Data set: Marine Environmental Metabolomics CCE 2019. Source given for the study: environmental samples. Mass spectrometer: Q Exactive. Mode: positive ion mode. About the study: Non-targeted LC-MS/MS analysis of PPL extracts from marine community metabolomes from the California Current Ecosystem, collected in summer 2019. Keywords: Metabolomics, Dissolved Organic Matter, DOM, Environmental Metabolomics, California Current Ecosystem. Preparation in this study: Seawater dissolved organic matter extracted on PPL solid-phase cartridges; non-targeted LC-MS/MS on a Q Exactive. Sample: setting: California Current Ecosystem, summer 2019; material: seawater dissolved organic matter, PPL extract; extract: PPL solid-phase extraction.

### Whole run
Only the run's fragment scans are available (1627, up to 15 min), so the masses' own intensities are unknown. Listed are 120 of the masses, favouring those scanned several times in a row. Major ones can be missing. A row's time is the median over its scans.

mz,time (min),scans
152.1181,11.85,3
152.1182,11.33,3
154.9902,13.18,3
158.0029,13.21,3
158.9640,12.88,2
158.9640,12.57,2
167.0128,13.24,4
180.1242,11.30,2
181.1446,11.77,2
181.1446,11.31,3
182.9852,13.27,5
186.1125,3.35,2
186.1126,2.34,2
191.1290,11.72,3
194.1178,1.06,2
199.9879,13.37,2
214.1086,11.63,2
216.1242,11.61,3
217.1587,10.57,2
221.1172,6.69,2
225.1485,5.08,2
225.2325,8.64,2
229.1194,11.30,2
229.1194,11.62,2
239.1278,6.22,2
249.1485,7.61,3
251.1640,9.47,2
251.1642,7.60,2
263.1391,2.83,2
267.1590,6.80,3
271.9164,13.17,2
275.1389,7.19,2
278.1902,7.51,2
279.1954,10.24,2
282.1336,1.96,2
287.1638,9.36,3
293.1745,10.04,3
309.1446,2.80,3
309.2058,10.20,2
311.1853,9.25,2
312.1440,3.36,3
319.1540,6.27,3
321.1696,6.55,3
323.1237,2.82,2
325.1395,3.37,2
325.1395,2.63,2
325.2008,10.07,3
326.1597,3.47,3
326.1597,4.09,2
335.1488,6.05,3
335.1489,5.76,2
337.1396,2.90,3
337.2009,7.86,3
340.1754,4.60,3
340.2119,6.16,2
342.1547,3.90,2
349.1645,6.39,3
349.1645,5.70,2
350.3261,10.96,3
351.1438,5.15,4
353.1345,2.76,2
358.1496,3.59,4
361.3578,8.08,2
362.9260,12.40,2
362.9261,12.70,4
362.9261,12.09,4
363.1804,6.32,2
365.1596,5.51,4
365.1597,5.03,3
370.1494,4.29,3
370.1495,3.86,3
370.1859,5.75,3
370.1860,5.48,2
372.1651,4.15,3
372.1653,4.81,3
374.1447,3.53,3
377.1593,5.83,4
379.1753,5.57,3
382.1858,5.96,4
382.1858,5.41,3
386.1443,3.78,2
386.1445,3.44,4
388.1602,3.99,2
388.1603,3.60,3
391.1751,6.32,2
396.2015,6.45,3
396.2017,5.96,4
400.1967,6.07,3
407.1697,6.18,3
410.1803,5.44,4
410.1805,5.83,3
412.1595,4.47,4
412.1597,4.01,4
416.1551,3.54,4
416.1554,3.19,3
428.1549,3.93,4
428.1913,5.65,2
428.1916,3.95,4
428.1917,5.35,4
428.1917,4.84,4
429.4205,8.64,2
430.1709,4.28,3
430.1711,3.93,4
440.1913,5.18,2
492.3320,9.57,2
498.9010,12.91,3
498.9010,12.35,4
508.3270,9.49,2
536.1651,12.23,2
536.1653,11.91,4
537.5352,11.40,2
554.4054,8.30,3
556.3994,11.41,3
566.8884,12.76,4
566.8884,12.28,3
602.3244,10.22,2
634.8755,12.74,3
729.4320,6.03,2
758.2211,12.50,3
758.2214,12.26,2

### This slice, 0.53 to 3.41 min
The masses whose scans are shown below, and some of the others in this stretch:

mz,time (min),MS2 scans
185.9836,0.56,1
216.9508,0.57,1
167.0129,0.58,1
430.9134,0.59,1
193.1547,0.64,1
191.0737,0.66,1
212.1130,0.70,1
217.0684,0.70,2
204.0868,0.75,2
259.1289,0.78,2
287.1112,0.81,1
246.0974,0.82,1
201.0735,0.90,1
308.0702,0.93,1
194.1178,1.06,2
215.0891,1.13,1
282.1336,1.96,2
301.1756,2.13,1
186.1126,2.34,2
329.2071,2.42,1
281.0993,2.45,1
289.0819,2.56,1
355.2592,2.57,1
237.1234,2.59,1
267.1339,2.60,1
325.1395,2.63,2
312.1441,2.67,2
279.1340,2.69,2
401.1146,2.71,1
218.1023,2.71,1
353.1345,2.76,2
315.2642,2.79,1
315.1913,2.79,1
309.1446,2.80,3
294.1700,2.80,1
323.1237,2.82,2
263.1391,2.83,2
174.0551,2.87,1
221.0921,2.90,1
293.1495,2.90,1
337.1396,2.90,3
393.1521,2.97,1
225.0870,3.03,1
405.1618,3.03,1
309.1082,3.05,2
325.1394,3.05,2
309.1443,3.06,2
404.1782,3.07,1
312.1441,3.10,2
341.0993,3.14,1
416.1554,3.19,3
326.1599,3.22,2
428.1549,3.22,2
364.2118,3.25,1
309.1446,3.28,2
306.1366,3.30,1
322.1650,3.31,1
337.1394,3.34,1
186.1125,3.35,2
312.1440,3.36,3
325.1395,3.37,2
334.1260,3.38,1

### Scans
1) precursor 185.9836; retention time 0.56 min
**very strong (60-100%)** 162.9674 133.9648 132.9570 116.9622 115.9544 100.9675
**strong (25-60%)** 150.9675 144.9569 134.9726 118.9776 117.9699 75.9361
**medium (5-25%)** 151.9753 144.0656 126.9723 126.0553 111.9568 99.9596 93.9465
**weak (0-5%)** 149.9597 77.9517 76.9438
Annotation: Reads as inorganic or metal-containing ion. (p = 0.80)

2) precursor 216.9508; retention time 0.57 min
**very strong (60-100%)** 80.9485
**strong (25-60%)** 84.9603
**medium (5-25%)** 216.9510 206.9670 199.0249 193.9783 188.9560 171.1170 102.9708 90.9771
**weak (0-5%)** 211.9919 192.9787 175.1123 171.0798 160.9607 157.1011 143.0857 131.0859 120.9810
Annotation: Reads as inorganic or metal-containing ion. (p = 0.80)

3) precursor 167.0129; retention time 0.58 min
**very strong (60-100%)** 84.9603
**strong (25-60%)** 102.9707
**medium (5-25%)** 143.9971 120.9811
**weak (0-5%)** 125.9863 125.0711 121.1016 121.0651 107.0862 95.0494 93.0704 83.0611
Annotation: Reads as inorganic or metal-containing ion. (p = 0.80)

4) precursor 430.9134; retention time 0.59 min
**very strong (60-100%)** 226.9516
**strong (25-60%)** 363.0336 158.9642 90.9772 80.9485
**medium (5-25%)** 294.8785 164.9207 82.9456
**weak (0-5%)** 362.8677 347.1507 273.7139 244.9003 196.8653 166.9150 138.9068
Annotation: Reads as salt cluster ion. (p = 0.84)

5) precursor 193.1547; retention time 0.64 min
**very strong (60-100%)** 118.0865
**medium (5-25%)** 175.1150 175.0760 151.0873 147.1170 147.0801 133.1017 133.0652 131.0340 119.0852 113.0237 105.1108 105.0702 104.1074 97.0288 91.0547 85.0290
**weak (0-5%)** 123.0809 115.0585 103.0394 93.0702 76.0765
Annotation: Ranked ion formulas (unconfirmed): C8H21N2O3+ 0.16. Low-mass fragments fit 118.0865 C5H12NO2+, 104.1074 C5H14NO+.

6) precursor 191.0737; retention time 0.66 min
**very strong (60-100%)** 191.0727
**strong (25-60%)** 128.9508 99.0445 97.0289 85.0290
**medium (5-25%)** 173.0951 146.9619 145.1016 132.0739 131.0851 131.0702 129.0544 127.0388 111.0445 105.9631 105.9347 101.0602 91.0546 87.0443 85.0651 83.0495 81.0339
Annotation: Low-mass fragments fit 101.0602 C5H9O2+, 99.0445 C5H7O2+, 87.0443 C4H7O2+, 85.0651 C5H9O+, 85.0290 C4H5O2+, 83.0495 C5H7O+.

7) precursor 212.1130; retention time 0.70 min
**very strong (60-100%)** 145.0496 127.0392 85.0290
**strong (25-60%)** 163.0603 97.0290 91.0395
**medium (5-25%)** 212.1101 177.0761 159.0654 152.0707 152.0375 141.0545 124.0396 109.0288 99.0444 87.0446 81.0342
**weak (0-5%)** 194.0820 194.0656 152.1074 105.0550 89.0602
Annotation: Tentatively Methyl beta-galactoside, COC1OC(CO)C(O)C(O)C1O or a related isomer (C7H14O6, [M+NH4]+). (p = 0.50). Likely class: Organooxygen compounds.
Fragment ions:
- 177.0761 C7H13O5+ (H2O + NH3 lost)
- 163.0603 C6H11O5+
- 159.0654 C7H11O4+ (2 H2O + NH3 lost)
- 145.0496 C6H9O4+
- 141.0545 C7H9O3+
- 127.0392 C6H7O3+
- 109.0288 C6H5O2+
- 99.0444 C5H7O2+
- 97.0290 C5H5O2+
- 91.0395 C3H7O3+
- 89.0602 C4H9O2+
- 87.0446 C4H7O2+
- 85.0290 C4H5O2+
- 81.0342 C5H5O+

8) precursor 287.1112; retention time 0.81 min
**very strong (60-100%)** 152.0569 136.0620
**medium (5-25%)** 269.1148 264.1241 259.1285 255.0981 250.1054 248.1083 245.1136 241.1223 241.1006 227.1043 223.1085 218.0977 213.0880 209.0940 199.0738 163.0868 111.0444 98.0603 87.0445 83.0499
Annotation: Low-mass fragments fit 136.0620 C5H6N5+, 111.0444 C6H7O2+, 98.0603 C5H8NO+, 87.0445 C4H7O2+, 83.0499 C5H7O+.

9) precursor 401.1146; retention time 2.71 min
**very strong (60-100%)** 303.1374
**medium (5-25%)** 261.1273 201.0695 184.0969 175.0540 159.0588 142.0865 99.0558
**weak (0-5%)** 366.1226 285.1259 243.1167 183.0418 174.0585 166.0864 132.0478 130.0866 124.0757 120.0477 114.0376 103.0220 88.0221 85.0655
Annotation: Likely S-acetylphosphopantotheine, CC(=O)SCCNC(=O)CCNC(=O)C(O)C(C)(C)COP(=O)(O)O (C13H25N2O8PS, [M+H]+). (p = 0.70). Likely class: Carboxylic acids and derivatives.
Ranked candidates for C13H25N2O8PS [M+H]+:
- S-acetylphosphopantotheine, CC(=O)SCCNC(=O)CCNC(=O)C(O)C(C)(C)COP(=O)(O)O, p=0.70
- not listed, p=0.30
Fragment ions:
- 303.1374 C13H23N2O4S+ (H3PO4 lost)
- 261.1273 C11H21N2O3S+
- 201.0695 C8H13N2O2S+
- 184.0969 C9H14NO3+
- 175.0540 C6H11N2O2S+
- 159.0588 C6H11N2OS+
- 142.0865 C7H12NO2+
- 99.0558 C4H7N2O+
- 88.0221 C3H6NS+

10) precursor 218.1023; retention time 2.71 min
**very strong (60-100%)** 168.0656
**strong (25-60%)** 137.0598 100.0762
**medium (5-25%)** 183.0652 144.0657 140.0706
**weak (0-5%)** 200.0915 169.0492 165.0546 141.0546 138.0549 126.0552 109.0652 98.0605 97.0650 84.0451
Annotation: Likely formula C9H15NO5 ([M+H]+, ion C9H16NO5+). (p = 0.86).
Fragment ions:
- 183.0652 C9H11O4+ (H2O + NH3 lost)
- 168.0656 C8H10NO3+
- 144.0657 C6H10NO3+ (C3H6O2 lost)
- 140.0706 C7H10NO2+ (C2H6O3 lost)
- 137.0598 C8H9O2+
- 100.0762 C5H10NO+

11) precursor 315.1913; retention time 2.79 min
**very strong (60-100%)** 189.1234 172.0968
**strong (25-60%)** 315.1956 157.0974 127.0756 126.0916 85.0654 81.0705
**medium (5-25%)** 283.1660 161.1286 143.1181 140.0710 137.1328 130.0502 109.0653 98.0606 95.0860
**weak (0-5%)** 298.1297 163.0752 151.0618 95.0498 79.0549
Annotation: Ranked ion formulas (unconfirmed): C15H27N2O5+ 0.67. Top candidate: [M+H]+ of C15H26N2O5. If C15H27N2O5+: assigned ions: 283.1660 C14H23N2O4+, 189.1234 C8H17N2O3+, 172.0968 C8H14NO3+, 161.1286 C7H17N2O2+, 157.0974 C7H13N2O2+, 143.1181 C7H15N2O+, 140.0710 C7H10NO2+, 137.1328 C10H17+, 130.0502 C5H8NO3+, 127.0756 C7H11O2+, 126.0916 C7H12NO+, 109.0653 C7H9O+, 98.0606 C5H8NO+, 95.0860 C7H11+, 95.0498 C6H7O+, 85.0654 C5H9O+, 81.0705 C6H9+, 79.0549 C6H7+.

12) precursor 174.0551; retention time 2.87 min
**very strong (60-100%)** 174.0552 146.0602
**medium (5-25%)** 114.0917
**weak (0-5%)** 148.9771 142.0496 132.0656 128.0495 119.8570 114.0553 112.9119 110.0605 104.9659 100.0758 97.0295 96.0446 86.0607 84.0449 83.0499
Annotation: Likely formula C10H7NO2 ([M+H]+, ion C10H8NO2+). (p = 0.83).
Ranked candidates for C10H7NO2 [M+H]+:
- 2-quinolinecarboxylic acid, O=C(O)c1ccc2ccccc2n1, p=0.49
- not listed, p=0.51
Fragment ions:
- 174.0552 C10H8NO2+ (precursor)
- 146.0602 C9H8NO+ (CO lost)
- 128.0495 C9H6N+ (CH2O2 lost)

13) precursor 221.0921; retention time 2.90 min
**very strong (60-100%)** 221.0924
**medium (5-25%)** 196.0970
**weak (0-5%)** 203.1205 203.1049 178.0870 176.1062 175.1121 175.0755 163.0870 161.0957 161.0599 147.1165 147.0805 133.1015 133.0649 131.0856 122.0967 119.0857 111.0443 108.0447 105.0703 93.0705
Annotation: Best ion formula, uncertain: C11H13N2O3+.

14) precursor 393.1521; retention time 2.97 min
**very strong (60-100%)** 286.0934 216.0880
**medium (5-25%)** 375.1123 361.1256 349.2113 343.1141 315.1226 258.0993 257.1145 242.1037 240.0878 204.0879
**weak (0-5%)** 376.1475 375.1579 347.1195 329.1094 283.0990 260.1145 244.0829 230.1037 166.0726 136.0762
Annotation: Best ion formula, uncertain: C16H21N6O6+. (p = 0.61).
Ranked candidates for C16H20N6O6 [M+H]+:
- COC(=O)NC(C(=O)OC)C(O)Cc1c(C)nc2n(C)c3nc[nH]c3c(=O)n12, p=0.25
- COC(Cc1c(C)nc2n(C)c3nc[nH]c3c(=O)n12)C(NC(=O)CO)C(=O)O (in silico), p=0.03
- not listed, p=0.72
Fragment ions:
- 361.1256 C15H17N6O5+ (CH4O lost)
- 286.0934 C13H12N5O3+
- 258.0993 C12H12N5O2+
- 240.0878 C11H14NO5+

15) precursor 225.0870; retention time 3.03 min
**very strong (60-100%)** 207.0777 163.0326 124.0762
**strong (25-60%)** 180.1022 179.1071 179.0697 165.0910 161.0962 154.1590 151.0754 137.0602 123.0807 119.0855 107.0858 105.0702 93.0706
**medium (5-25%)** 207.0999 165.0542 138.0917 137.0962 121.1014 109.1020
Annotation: Likely formula C10H12N2O4 ([M+H]+, ion C10H13N2O4+). (p = 0.76).
Fragment ions:
- 207.0777 C10H11N2O3+ (H2O lost)
- 151.0754 C9H11O2+ (CH2N2O2 lost)
- 138.0917 C8H12NO+ (C2HNO3 lost)
- 137.0962 C9H13O+ (CN2O3 lost)
- 137.0602 C8H9O2+ (C2H4N2O2 lost)
- 124.0762 C7H10NO+
- 123.0807 C8H11O+
- 121.1014 C9H13+
- 119.0855 C9H11+
- 109.1020 C8H13+
- 107.0858 C8H11+
- 105.0702 C8H9+
- 93.0706 C7H9+

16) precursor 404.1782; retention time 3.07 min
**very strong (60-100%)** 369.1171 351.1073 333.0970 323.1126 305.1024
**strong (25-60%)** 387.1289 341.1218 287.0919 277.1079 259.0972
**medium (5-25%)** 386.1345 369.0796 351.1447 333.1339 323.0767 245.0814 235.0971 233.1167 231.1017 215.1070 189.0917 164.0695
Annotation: Reads as metal adduct ion. (p = 0.65)

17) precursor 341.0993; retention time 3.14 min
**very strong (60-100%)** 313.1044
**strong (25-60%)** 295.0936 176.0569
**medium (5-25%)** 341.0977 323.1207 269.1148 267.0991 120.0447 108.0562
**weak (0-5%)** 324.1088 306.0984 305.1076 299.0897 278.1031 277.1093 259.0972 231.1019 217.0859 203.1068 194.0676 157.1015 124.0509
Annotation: Tentatively Nc1nc2ncc(CN(C=O)c3ccc(C(=O)O)cc3)nc2c(=O)[nH]1 (C15H12N6O4, [M+H]+). (p = 0.53).
Ranked candidates for C15H12N6O4 [M+H]+:
- Nc1nc2ncc(CN(C=O)c3ccc(C(=O)O)cc3)nc2c(=O)[nH]1, p=0.53
- Nc1nc2ncc(CNc3ccc(C(=O)C(=O)O)cc3)nc2c(=O)[nH]1, p=0.05
- not listed, p=0.42
Fragment ions:
- 341.0977 C15H13N6O4+ (precursor)
- 313.1044 C14H13N6O3+ (CO lost)
- 269.1148 C13H13N6O+ (C2O3 lost)
- 267.0991 C13H11N6O+ (C2H2O3 lost)
- 194.0676 C7H8N5O2+
- 176.0569 C7H6N5O+
- 120.0447 C7H6NO+
- 108.0562 C5H6N3+

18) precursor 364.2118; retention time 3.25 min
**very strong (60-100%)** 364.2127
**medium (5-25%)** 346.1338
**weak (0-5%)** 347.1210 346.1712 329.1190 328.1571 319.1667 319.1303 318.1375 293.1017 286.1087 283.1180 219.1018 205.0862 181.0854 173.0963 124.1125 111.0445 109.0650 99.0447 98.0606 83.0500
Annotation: Best ion formula, uncertain: C20H30NO5+. This scan alone may not settle the call.

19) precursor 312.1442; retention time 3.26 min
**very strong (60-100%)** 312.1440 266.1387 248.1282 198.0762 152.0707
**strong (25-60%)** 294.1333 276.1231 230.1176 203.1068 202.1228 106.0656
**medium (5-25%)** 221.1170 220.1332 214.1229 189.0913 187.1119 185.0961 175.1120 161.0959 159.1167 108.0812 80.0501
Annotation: Tentative: 3-Pyrrolidineacetic acid, 2-carboxy-4-[(1Z,3E,5R)-5-carboxy-1-methyl-1,3-hexadien-1-yl]-, (2S,3S,4S)- (C15H21NO6, [M+H]+), CC(=CC=CC(C)C(=O)O)C1CNC(C(=O)O)C1CC(=O)O, or a close isomer. (Carboxylic acids and derivatives).
Fragment ions:
- 312.1440 C15H22NO6+ (precursor)
- 276.1231 C15H18NO4+ (2 H2O lost)
- 266.1387 C14H20NO4+ (CH2O2 lost)
- 248.1282 C14H18NO3+ (CH2O2 + H2O lost)
- 230.1176 C14H16NO2+
- 220.1332 C13H18NO2+ (C2H4O4 lost)
- 203.1068 C13H15O2+
- 202.1228 C13H16NO+
- 198.0762 C9H12NO4+
- 189.0913 C12H13O2+
- 185.0961 C13H13O+
- 175.1120 C12H15O+
- 161.0959 C11H13O+
- 159.1167 C12H15+
- 152.0707 C8H10NO2+
- 106.0656 C7H8N+
- 80.0501 C5H6N+

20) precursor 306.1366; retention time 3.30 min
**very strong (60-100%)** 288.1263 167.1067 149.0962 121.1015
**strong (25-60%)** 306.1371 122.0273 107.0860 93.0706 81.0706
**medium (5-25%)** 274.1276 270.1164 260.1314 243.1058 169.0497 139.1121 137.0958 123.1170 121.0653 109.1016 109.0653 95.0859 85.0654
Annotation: Likely formula C13H23NO5S ([M+H]+, ion C13H24NO5S+). (p = 0.78).
Fragment ions:
- 306.1371 C13H24NO5S+ (precursor)
- 270.1164 C13H20NO3S+ (2 H2O lost)
- 260.1314 C12H22NO3S+ (CH2O2 lost)
- 243.1058 C12H19O3S+ (CH5NO2 lost)
- 169.0497 C8H9O4+
- 167.1067 C10H15O2+
- 149.0962 C10H13O+
- 139.1121 C9H15O+
- 137.0958 C9H13O+
- 123.1170 C9H15+
- 122.0273 C3H8NO2S+
- 121.1015 C9H13+
- 121.0653 C8H9O+
- 109.1016 C8H13+
- 109.0653 C7H9O+
- 107.0860 C8H11+
- 95.0859 C7H11+
- 93.0706 C7H9+
- 85.0654 C5H9O+
- 81.0706 C6H9+

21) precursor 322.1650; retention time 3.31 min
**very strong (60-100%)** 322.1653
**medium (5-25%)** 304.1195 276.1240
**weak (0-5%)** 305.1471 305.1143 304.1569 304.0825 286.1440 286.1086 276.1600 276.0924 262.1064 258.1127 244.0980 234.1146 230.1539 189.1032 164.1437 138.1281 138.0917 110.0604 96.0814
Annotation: Likely formula C17H23NO5 ([M+H]+, ion C17H24NO5+). (p = 0.85).
Fragment ions:
- 322.1653 C17H24NO5+ (precursor)
- 286.1440 C17H20NO3+ (2 H2O lost)
- 276.1600 C16H22NO3+ (CH2O2 lost)
- 276.1240 C15H18NO4+ (C2H6O lost)
- 258.1127 C15H16NO3+
- 244.0980 C14H14NO3+
- 230.1539 C15H20NO+ (C2H4O4 lost)
- 164.1437 C11H18N+
- 138.1281 C9H16N+
- 138.0917 C8H12NO+
- 110.0604 C6H8NO+
- 96.0814 C6H10N+

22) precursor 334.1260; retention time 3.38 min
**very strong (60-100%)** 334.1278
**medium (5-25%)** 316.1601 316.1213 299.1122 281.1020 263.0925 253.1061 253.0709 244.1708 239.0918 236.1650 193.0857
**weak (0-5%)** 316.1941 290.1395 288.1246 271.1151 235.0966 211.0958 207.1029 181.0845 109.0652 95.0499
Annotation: Comes out with scan 19, and together they fit one molecule, C15H21NO6, as [M+H]+ there and [M+Na]+ here. So this ion is probably C15H21NNaO6+.
Fragment ions:
- 334.1278 C15H21NNaO6+ (precursor)
- 281.1020 C14H17O6+ (CH4NNa lost)
- 263.0925 C14H15O5+
- 253.1061 C11H18NaO5+ (C4H3NO lost)
- 253.0709 C12H13O6+ (C3H8NNa lost)
- 239.0918 C12H15O5+ (C3H6NNaO lost)
- 235.0966 C13H15O4+ (C2H6NNaO2 lost)
- 207.1029 C12H15O3+
- 193.0857 C11H13O3+
- 181.0845 C8H14NaO3+
- 109.0652 C7H9O+
- 95.0499 C6H7O+

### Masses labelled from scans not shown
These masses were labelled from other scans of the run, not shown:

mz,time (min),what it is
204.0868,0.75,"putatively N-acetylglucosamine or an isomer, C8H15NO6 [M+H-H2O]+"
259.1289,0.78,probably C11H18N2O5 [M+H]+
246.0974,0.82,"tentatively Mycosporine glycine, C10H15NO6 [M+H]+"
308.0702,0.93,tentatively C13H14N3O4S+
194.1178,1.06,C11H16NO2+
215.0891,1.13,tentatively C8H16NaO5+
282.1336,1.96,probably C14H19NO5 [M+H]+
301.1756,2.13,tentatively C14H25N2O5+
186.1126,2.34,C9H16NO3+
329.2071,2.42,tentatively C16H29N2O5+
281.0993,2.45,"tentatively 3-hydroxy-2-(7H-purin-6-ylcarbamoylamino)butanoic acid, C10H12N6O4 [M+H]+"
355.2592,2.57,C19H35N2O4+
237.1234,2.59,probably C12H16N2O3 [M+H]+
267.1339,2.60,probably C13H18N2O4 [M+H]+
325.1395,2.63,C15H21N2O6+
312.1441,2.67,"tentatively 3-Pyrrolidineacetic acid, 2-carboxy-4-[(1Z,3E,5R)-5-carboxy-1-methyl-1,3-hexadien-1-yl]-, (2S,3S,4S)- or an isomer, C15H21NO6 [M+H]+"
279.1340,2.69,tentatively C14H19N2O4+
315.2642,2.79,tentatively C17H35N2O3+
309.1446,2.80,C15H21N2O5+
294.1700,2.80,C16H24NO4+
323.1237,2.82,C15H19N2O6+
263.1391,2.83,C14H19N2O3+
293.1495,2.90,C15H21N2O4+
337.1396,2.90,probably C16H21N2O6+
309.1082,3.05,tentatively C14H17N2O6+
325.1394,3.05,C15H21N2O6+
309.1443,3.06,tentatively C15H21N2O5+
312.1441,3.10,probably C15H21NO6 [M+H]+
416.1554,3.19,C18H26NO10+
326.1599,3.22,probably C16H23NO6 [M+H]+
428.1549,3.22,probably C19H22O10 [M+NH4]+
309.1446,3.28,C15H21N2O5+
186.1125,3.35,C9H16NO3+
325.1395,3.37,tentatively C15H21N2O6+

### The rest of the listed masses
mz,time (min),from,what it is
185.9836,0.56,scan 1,probably an inorganic or metal-containing ion
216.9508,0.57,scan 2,probably an inorganic or metal-containing ion
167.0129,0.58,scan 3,probably an inorganic or metal-containing ion
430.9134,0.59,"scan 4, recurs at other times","probably a salt cluster ion (perhaps background, or a peak's tail)"
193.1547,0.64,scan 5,unassigned
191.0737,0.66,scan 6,unassigned
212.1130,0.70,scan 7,"tentatively Methyl beta-galactoside or an isomer, C7H14O6 [M+NH4]+"
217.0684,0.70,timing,probably [M+Na]+ of the molecule that gives 212.1130 (tentatively Methyl beta-galactoside or an isomer)
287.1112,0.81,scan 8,unassigned
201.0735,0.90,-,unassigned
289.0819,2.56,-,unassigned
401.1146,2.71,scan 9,"likely S-acetylphosphopantotheine, C13H25N2O8PS [M+H]+"
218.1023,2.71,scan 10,probably C9H15NO5 [M+H]+
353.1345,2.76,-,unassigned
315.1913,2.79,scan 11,unassigned
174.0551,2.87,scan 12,probably C10H7NO2 [M+H]+
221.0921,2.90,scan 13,tentatively C11H13N2O3+
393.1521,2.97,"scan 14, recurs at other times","tentatively C16H21N6O6+ (perhaps background, or a peak's tail)"
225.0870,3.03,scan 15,probably C10H12N2O4 [M+H]+
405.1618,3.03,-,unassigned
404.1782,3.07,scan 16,probably a metal adduct ion
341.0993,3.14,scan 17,"tentatively Nc1nc2ncc(CN(C=O)c3ccc(C(=O)O)cc3)nc2c(=O)[nH]1, C15H12N6O4 [M+H]+"
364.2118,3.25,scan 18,tentatively C20H30NO5+
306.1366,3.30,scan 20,probably C13H23NO5S [M+H]+
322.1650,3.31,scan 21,probably C17H23NO5 [M+H]+
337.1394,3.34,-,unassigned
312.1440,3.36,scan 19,"tentatively 3-Pyrrolidineacetic acid, 2-carboxy-4-[(1Z,3E,5R)-5-carboxy-1-methyl-1,3-hexadien-1-yl]-, (2S,3S,4S)- or an isomer, C15H21NO6 [M+H]+"
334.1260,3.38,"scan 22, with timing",probably [M+Na]+ of the molecule that gives 312.1440 (C15H21NO6)

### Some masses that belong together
- At 0.70 min, 2 masses probably come from one molecule, tentatively Methyl beta-galactoside or an isomer (C7H14O6): 212.1130 [M+NH4]+ and 217.0684 [M+Na]+.
- At 3.36 min, 2 masses probably come from one molecule, tentatively 3-Pyrrolidineacetic acid, 2-carboxy-4-[(1Z,3E,5R)-5-carboxy-1-methyl-1,3-hexadien-1-yl]-, (2S,3S,4S)- or an isomer (C15H21NO6): 312.1440 [M+H]+ and 334.1260 [M+Na]+.